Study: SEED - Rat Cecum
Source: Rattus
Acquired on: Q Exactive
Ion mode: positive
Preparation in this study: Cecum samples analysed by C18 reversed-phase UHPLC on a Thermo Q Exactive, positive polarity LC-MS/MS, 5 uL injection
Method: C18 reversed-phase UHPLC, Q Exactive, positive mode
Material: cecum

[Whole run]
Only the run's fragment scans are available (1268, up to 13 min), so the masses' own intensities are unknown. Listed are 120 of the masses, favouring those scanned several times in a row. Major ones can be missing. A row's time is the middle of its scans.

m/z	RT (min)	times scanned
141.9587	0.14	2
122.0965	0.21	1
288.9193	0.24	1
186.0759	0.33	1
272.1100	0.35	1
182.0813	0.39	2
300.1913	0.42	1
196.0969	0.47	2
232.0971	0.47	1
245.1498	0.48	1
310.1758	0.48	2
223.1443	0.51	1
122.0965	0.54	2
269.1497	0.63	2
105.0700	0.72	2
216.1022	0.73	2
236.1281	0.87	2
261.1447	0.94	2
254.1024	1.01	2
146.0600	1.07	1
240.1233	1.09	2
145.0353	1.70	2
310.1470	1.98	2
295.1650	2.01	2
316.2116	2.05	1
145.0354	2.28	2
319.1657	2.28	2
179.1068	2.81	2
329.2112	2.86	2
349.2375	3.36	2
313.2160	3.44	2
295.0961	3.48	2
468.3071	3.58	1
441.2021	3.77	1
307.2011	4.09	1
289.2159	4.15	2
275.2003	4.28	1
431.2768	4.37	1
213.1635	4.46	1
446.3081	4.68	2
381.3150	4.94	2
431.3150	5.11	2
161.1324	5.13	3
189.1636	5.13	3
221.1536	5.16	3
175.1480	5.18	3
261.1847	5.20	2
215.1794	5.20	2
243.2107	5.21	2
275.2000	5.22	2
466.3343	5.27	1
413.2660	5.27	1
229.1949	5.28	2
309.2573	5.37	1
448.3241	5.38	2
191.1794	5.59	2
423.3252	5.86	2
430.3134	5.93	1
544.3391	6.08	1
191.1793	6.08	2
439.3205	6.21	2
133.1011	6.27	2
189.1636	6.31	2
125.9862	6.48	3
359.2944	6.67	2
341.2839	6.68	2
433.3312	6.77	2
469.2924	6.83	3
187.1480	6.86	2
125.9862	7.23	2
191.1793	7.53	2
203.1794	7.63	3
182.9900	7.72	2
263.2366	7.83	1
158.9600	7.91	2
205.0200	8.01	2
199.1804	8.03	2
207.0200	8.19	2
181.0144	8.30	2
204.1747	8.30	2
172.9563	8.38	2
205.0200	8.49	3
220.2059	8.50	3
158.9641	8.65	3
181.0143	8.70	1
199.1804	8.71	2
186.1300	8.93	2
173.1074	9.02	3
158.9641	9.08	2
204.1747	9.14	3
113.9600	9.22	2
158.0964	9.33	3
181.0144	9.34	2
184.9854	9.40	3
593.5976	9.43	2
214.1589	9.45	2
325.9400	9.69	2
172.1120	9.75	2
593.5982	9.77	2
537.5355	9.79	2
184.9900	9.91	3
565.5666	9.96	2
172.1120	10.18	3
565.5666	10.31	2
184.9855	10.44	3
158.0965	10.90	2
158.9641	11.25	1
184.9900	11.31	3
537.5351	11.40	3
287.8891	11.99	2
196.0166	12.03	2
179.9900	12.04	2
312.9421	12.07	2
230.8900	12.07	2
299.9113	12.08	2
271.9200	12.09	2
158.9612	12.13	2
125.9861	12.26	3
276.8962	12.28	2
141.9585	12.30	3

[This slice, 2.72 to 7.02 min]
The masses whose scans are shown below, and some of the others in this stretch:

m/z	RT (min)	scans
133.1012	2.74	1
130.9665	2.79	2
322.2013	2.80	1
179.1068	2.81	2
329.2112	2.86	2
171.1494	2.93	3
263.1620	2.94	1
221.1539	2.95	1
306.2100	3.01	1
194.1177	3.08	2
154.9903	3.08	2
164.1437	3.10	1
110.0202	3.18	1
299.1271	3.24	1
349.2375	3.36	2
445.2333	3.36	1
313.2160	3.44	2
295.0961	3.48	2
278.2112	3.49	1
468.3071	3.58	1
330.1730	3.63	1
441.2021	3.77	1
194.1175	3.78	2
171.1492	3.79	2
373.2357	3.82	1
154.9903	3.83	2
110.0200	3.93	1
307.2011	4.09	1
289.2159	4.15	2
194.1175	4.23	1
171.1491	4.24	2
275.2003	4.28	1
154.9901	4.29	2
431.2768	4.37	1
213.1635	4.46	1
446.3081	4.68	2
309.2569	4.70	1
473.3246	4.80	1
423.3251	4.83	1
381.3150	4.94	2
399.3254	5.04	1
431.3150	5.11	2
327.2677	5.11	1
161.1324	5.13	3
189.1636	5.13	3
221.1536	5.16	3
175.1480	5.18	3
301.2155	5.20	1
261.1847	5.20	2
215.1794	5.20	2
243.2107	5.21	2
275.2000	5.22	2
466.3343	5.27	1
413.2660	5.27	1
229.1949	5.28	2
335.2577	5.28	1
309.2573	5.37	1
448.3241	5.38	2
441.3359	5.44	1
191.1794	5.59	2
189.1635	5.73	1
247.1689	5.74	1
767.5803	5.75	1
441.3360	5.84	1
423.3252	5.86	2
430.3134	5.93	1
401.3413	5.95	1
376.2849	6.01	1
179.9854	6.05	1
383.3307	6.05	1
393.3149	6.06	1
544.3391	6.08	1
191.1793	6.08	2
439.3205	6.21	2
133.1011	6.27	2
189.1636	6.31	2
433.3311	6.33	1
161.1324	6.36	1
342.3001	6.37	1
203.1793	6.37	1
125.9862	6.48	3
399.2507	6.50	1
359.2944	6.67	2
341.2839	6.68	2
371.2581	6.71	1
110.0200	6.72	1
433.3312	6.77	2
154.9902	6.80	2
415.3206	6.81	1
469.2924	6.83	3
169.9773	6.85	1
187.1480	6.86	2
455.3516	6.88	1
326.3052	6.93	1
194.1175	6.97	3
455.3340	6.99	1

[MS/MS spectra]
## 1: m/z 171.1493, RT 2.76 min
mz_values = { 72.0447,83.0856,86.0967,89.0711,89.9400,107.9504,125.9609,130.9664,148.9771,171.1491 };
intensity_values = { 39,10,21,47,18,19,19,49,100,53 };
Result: Ion formula probably C9H19N2O+. Much of the strong signal is not assigned to this ion.

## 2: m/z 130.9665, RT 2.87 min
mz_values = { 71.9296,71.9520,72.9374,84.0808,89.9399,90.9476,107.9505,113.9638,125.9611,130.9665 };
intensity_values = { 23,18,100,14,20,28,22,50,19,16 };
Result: Likely inorganic or metal-containing ion. Estimated probability 0.80.

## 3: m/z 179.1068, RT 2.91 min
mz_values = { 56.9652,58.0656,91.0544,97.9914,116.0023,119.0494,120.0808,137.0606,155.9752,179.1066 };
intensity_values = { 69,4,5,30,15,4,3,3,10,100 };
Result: Ion formula C11H15O2+; adduct and structure open. This scan alone may not settle the call.

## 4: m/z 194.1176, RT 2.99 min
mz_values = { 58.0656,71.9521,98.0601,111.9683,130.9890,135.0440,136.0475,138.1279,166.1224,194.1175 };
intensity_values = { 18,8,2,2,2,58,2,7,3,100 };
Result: Tentatively (4-carboxyphenyl)methyl-trimethylazanium, C[N+](C)(C)Cc1ccc(C(=O)O)cc1 (C11H16NO2, [M]+). Estimated probability 0.55.
Structure candidates for C11H16NO2 [M]+, most likely first:
- (4-carboxyphenyl)methyl-trimethylazanium, C[N+](C)(C)Cc1ccc(C(=O)O)cc1, p=55%
- (3-carboxyphenyl)methyl-trimethylazanium, C[N+](C)(C)Cc1cccc(C(=O)O)c1, p=6%
- not listed, p=39%
Annotated peaks:
- 58.0656: C3H8N+
- 135.0440: C8H7O2+
- 138.1279: C9H16N+
- 166.1224: C10H16NO+
- 194.1175: C11H16NO2+ precursor

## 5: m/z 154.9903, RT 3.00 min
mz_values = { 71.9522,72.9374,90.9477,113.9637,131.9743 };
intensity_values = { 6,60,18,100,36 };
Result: Likely inorganic or metal-containing ion. Estimated probability 0.80.

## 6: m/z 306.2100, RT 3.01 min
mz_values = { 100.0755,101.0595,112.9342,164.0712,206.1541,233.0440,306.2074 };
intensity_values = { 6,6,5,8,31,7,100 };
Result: Fragments with one fitting formula: 101.0595 C5H9O2+, 100.0755 C5H10NO+. Formula candidates: C15H32NO3S+ 0.20.

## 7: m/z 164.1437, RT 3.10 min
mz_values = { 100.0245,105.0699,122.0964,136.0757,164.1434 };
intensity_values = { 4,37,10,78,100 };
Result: Ion formula C11H18N+; adduct and structure open. This scan alone may not settle the call.

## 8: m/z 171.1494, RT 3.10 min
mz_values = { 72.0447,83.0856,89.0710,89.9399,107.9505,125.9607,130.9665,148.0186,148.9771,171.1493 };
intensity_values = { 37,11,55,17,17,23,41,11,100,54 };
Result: Ion formula probably C9H19N2O+. Much of the strong signal is not assigned to this ion.

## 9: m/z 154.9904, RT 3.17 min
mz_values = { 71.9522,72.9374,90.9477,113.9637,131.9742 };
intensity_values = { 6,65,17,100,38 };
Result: Likely inorganic or metal-containing ion. Estimated probability 0.80.

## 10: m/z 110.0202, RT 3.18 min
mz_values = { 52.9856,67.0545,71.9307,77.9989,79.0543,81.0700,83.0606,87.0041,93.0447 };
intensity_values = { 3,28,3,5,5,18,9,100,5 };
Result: Likely inorganic or metal-containing ion. This scan alone may not settle the call. Estimated probability 0.90.

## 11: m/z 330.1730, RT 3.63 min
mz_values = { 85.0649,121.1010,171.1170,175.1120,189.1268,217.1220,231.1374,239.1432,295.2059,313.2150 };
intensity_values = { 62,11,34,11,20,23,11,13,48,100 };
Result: Fragments with one fitting formula: 171.1170 C13H15+, 121.1010 C9H13+, 85.0649 C5H9O+.

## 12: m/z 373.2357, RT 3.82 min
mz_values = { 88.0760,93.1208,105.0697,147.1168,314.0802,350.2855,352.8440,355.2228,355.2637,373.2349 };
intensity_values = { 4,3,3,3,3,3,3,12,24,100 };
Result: Ion formula C21H34NaO4+; adduct and structure open. This scan alone may not settle the call.

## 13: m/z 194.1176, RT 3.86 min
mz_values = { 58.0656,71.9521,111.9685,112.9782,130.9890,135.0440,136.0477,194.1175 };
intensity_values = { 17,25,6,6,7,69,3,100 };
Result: C11H16NO2+; most likely C11H16NO2 as [M]+. No structure assigned. Estimated probability 0.81.
Structure candidates for C11H16NO2 [M]+, most likely first:
- (4-carboxyphenyl)methyl-trimethylazanium, C[N+](C)(C)Cc1ccc(C(=O)O)cc1, p=48%
- (3-carboxyphenyl)methyl-trimethylazanium, C[N+](C)(C)Cc1cccc(C(=O)O)c1, p=3%
- not listed, p=49%
Annotated peaks:
- 58.0656: C3H8N+
- 135.0440: C8H7O2+
- 194.1175: C11H16NO2+ precursor

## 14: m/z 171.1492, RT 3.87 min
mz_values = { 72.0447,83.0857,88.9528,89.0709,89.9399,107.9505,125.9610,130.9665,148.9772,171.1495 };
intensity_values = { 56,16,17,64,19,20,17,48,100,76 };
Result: Ion formula probably C9H19N2O+.

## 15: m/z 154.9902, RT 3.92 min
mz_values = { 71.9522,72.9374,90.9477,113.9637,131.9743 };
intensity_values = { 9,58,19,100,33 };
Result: Likely inorganic or metal-containing ion. Estimated probability 0.80.

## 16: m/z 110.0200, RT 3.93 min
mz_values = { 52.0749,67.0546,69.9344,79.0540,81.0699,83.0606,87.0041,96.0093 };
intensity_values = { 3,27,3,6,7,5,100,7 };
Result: Likely inorganic or metal-containing ion. This scan alone may not settle the call. Estimated probability 0.90.

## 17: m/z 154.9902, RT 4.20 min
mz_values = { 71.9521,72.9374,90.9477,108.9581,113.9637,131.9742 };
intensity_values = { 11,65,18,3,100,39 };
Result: Likely inorganic or metal-containing ion. Estimated probability 0.80.

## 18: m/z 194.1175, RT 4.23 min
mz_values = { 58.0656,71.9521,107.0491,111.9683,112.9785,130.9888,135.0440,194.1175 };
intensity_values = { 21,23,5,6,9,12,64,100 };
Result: C11H16NO2+; most likely C11H16NO2 as [M]+. No structure assigned. Estimated probability 0.81.
Structure candidates for C11H16NO2 [M]+, most likely first:
- (4-carboxyphenyl)methyl-trimethylazanium, C[N+](C)(C)Cc1ccc(C(=O)O)cc1, p=48%
- (3-carboxyphenyl)methyl-trimethylazanium, C[N+](C)(C)Cc1cccc(C(=O)O)c1, p=3%
- not listed, p=49%
Annotated peaks:
- 58.0656: C3H8N+
- 107.0491: C7H7O+
- 135.0440: C8H7O2+
- 194.1175: C11H16NO2+ precursor

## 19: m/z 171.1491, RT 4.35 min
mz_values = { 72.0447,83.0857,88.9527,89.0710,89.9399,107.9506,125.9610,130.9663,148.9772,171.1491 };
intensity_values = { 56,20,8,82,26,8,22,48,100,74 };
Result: Ion formula probably C9H19N2O+.

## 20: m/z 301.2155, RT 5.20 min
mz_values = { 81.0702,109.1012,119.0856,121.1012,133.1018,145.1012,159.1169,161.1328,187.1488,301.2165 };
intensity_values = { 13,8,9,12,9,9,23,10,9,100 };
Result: Ion formula C20H29O2+; adduct and structure open. Estimated probability 0.97.
Annotated peaks:
- 81.0702: C6H9+
- 109.1012: C8H13+
- 119.0856: C9H11+
- 121.1012: C9H13+
- 133.1018: C10H13+
- 145.1012: C11H13+
- 159.1169: C12H15+
- 161.1328: C12H17+
- 187.1488: C14H19+
- 301.2165: C20H29O2+ precursor

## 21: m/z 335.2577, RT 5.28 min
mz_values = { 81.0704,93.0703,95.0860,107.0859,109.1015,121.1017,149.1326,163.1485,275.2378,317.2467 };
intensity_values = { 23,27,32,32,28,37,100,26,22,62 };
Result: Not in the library, but it fragments like copalol (C=C1CCC2C(C)(C)CCCC2(C)C1CCC(C)=CCO) offset by +43.9898 = +CO2. That gives C21H34O3 ([M+H]+). The formula is firmer than the structure.
Annotated peaks:
- 81.0704: C6H9+
- 93.0703: C7H9+
- 95.0860: C7H11+
- 107.0859: C8H11+
- 109.1015: C8H13+
- 121.1017: C9H13+
- 149.1326: C11H17+
- 163.1485: C12H19+
- 317.2467: C21H33O2+

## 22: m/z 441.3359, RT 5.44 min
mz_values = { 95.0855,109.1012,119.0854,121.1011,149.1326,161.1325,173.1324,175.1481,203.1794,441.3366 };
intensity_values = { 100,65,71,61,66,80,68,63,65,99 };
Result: Level 3: related to the [M+H-H2O]+ ion of Asiatic Acid, CC1CCC2(C(=O)O)CCC3(C)C(=CCC4C5(C)CC(O)C(O)C(C)(CO)C5CCC43C)C2C1C, with -CH2O (-30.0106 Da). That gives C29H45O3+. Treat the relationship as a lead only.
Annotated peaks:
- 95.0855: C7H11+
- 109.1012: C8H13+
- 119.0854: C9H11+
- 121.1011: C9H13+
- 149.1326: C11H17+
- 161.1325: C12H17+
- 173.1324: C13H17+
- 175.1481: C13H19+
- 203.1794: C15H23+
- 441.3366: C29H45O3+ precursor

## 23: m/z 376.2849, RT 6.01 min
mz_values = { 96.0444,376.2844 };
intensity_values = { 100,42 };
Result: Ion formula C23H38NO3+; adduct and structure open. Estimated probability 0.92.
Structure candidates, most likely first:
- Pregnenolone acetate, CC(=O)OC1CCC2(C)C(=CCC3C2CCC2(C)C(C(C)=O)CCC32)C1 as [M+NH4]+, p=27%
- C=C1CC(CC2CCC(C3CCCCC3)CC2)N(C(=O)OC(C)(C)C)C1=O as [M+H]+, p=3%
- not listed, p=70%
Annotated peaks:
- 96.0444: C5H6NO+
- 376.2844: C23H38NO3+ precursor

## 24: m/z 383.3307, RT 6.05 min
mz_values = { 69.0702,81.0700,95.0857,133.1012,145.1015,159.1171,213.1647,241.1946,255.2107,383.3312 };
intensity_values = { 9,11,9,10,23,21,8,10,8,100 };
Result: Ion formula C27H43O+; adduct and structure open. This scan alone may not settle the call. Estimated probability 0.98.
Annotated peaks:
- 69.0702: C5H9+
- 81.0700: C6H9+
- 95.0857: C7H11+
- 133.1012: C10H13+
- 145.1015: C11H13+
- 159.1171: C12H15+
- 213.1647: C16H21+
- 241.1946: C18H25+
- 255.2107: C19H27+
- 383.3312: C27H43O+ precursor

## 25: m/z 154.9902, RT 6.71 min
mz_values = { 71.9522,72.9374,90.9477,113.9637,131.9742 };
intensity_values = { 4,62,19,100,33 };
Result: Likely inorganic or metal-containing ion. Estimated probability 0.80.

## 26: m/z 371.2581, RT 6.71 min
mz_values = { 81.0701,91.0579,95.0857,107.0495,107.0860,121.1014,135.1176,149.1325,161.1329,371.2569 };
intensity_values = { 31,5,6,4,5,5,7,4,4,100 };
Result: C24H35O3+; most likely C24H34O3 as [M+H]+. No structure assigned. Estimated probability 0.74.
Structure candidates for C24H34O3 [M+H]+, most likely first:
- CC(CCC(=O)O)C1CCC2C3C(=O)C=C4C=CCCC4(C)C3CCC12C (in silico), p=11%
- CC12CCC(O)CC1=CC(=O)C1C2CCC2(C)C1CC(O)C2C1=CCCC1, p=10%
- CC(CCC(=O)O)C1CCC2C3=CC=C4CC(=O)CCC4(C)C3CCC21C, p=6%
- not listed, p=73%
Annotated peaks:
- 81.0701: C6H9+
- 95.0857: C7H11+
- 107.0495: C7H7O+
- 107.0860: C8H11+
- 121.1014: C9H13+
- 135.1176: C10H15+
- 149.1325: C11H17+
- 161.1329: C12H17+
- 371.2569: C24H35O3+ precursor

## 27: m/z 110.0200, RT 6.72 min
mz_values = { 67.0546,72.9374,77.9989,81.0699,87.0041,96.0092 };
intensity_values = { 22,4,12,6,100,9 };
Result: Likely inorganic or metal-containing ion. This scan alone may not settle the call. Estimated probability 0.90.

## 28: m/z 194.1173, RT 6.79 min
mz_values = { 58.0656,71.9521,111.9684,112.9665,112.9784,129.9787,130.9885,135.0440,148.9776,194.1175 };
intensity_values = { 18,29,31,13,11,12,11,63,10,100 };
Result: C11H16NO2+; most likely C11H16NO2 as [M]+. No structure assigned.

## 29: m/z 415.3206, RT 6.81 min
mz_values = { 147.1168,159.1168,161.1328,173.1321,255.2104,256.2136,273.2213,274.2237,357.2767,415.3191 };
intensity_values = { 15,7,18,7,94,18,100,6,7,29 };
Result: C27H43O3+; most likely C27H42O3 as [M+H]+. No structure assigned. Estimated probability 0.78.
Structure candidates for C27H42O3 [M+H]+, most likely first:
- CC1COC23OC4CC5C6CCC7CC(O)CCC7(C)C6CCC5(C)C4C2(C)C3C1, p=8%
- CC1C=CC2(OC1)OC1CC3C4CCC5CC(O)CCC5(C)C4CCC3(C)C1C2C (in silico), p=7%
- not listed, p=85%
Annotated peaks:
- 147.1168: C11H15+
- 159.1168: C12H15+
- 161.1328: C12H17+
- 173.1321: C13H17+
- 255.2104: C19H27+
- 273.2213: C19H29O+
- 415.3191: C27H43O3+ precursor

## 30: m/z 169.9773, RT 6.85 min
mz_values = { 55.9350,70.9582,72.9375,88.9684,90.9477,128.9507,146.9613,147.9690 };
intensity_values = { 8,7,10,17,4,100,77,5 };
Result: Likely inorganic or metal-containing ion. Estimated probability 0.80.

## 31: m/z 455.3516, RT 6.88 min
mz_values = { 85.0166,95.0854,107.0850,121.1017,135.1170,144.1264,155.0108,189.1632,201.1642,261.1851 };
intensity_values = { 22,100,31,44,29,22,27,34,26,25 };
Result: Ion formula C30H47O3+; adduct and structure open. Estimated probability 0.96.
Structure candidates, most likely first:
- Abruslactone A, CC12CC(OC1=O)C1(C)CCC3(C)C(=CCC4C5(C)CCC(O)C(C)(C)C5CCC43C)C1C2 as [M+H]+, p=8%
- Echinocystic acid, CC1(C)CCC2(C(=O)O)C(O)CC3(C)C(=CCC4C5(C)CCC(O)C(C)(C)C5CCC43C)C2C1 as [M+H-H2O]+, p=5%
- Triptotriterpenic acid A, CC1(C(=O)O)CC(O)C2(C)CCC3(C)C(=CCC4C5(C)CCC(O)C(C)(C)C5CCC43C)C2C1 as [M+H-H2O]+, p=4%
- not listed, p=83%
Annotated peaks:
- 95.0854: C7H11+
- 107.0850: C8H11+
- 121.1017: C9H13+
- 135.1170: C10H15+
- 189.1632: C14H21+
- 201.1642: C15H21+
- 261.1851: C17H25O2+

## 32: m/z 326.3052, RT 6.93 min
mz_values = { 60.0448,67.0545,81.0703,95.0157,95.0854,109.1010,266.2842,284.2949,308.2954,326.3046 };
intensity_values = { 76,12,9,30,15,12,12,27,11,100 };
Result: Probably Cer 20:0;O2, C20H41NO3, as [M+H-H2O]+. Estimated probability 0.79.
Annotated peaks:
- 60.0448: C2H6NO+
- 67.0545: C5H7+
- 81.0703: C6H9+
- 95.0854: C7H11+
- 109.1010: C8H13+
- 266.2842: C18H36N+
- 284.2949: C18H38NO+
- 308.2954: C20H38NO+
- 326.3046: C20H40NO2+ precursor

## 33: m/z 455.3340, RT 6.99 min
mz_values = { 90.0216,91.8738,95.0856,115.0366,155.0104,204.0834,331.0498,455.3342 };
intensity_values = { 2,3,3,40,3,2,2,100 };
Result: Ion formula probably C24H48NaO6+. Estimated probability 0.87.
Annotated peaks:
- 95.0856: C7H11+
- 115.0366: C3H8NaO3+
- 455.3342: C24H48NaO6+ precursor

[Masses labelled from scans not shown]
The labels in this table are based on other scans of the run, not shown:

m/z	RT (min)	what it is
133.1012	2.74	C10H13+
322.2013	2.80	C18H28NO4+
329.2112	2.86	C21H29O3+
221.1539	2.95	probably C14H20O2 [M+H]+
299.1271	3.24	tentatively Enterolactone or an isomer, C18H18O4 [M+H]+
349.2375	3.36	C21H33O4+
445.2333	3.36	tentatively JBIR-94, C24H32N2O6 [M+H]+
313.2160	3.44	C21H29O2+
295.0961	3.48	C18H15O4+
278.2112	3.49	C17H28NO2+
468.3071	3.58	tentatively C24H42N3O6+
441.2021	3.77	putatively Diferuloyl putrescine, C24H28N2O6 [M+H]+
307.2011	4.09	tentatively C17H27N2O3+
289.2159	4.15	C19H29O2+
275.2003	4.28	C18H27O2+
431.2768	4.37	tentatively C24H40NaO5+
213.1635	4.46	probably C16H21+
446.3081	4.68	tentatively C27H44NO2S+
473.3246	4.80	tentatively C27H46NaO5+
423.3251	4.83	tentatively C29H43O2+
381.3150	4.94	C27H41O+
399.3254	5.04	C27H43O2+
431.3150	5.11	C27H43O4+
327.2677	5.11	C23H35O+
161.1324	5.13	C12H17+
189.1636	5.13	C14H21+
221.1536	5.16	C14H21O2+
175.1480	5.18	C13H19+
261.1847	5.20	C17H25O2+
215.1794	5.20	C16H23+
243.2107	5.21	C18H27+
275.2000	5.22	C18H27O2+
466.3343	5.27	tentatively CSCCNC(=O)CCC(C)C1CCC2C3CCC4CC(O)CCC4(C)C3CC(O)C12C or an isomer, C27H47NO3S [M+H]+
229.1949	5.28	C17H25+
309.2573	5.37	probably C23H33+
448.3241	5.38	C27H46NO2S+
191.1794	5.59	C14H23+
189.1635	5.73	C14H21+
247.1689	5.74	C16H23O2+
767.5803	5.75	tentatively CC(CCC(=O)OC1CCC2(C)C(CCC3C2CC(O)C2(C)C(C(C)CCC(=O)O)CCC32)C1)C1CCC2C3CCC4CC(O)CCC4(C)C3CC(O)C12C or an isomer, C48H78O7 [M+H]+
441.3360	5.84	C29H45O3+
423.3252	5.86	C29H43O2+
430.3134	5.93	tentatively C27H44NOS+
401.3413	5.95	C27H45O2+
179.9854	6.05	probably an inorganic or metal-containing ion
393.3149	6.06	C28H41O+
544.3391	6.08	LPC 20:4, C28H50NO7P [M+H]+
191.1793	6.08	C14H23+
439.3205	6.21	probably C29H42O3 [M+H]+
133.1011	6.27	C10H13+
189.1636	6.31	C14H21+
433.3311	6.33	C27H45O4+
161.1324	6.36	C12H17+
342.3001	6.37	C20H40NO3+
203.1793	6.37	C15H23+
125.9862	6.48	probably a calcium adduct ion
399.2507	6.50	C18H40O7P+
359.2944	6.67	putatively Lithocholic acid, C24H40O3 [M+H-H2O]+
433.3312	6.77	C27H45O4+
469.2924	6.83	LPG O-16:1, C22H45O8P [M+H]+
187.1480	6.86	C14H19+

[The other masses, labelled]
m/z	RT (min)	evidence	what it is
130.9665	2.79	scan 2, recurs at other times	probably an inorganic or metal-containing ion (perhaps background, or a peak's tail)
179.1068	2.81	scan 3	probably C11H15O2+
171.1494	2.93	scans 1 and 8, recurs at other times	tentatively C9H19N2O+ (the spectrum may be mixed) (perhaps background, or a peak's tail)
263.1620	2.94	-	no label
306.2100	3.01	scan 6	no label
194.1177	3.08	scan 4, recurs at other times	tentatively (4-carboxyphenyl)methyl-trimethylazanium, C11H16NO2 [M]+, usually a lab contaminant (perhaps background, or a peak's tail)
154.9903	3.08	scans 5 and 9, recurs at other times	probably an inorganic or metal-containing ion (perhaps background, or a peak's tail)
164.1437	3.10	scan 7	probably C11H18N+
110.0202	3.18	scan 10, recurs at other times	probably an inorganic or metal-containing ion (perhaps background, or a peak's tail)
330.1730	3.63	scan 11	no label
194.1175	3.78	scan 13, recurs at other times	probably C11H16NO2 [M]+ (perhaps background, or a peak's tail)
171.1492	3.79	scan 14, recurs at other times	tentatively C9H19N2O+ (perhaps background, or a peak's tail)
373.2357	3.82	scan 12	probably C21H34NaO4+
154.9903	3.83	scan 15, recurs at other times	probably an inorganic or metal-containing ion (perhaps background, or a peak's tail)
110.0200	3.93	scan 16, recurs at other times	probably an inorganic or metal-containing ion (perhaps background, or a peak's tail)
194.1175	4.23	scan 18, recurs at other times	probably C11H16NO2 [M]+ (perhaps background, or a peak's tail)
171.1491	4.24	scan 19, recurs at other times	tentatively C9H19N2O+ (perhaps background, or a peak's tail)
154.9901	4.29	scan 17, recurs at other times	probably an inorganic or metal-containing ion (perhaps background, or a peak's tail)
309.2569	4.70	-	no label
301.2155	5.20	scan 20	C20H29O2+
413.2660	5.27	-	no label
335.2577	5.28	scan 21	probably C21H34O3 [M+H]+
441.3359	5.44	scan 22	C29H45O3+
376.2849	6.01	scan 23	C23H38NO3+
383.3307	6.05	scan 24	probably C27H43O+
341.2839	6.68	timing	probably [M+H-2H2O]+ of the molecule that gives 359.2944 (putatively Lithocholic acid)
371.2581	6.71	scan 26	probably C24H34O3 [M+H]+
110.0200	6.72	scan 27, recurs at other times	probably an inorganic or metal-containing ion (perhaps background, or a peak's tail)
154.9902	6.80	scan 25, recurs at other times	probably an inorganic or metal-containing ion (perhaps background, or a peak's tail)
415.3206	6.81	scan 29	probably C27H42O3 [M+H]+
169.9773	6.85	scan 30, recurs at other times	probably an inorganic or metal-containing ion (perhaps background, or a peak's tail)
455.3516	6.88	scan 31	C30H47O3+
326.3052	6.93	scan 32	likely Cer 20:0;O2, C20H41NO3 [M+H-H2O]+
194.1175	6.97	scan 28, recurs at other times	probably C11H16NO2 [M]+ (perhaps background, or a peak's tail)
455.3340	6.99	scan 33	tentatively C24H48NaO6+

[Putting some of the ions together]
- At 6.67 min, 2 masses probably come from one molecule, putatively Lithocholic acid (C24H40O3): 359.2944 [M+H-H2O]+ and 341.2839 [M+H-2H2O]+.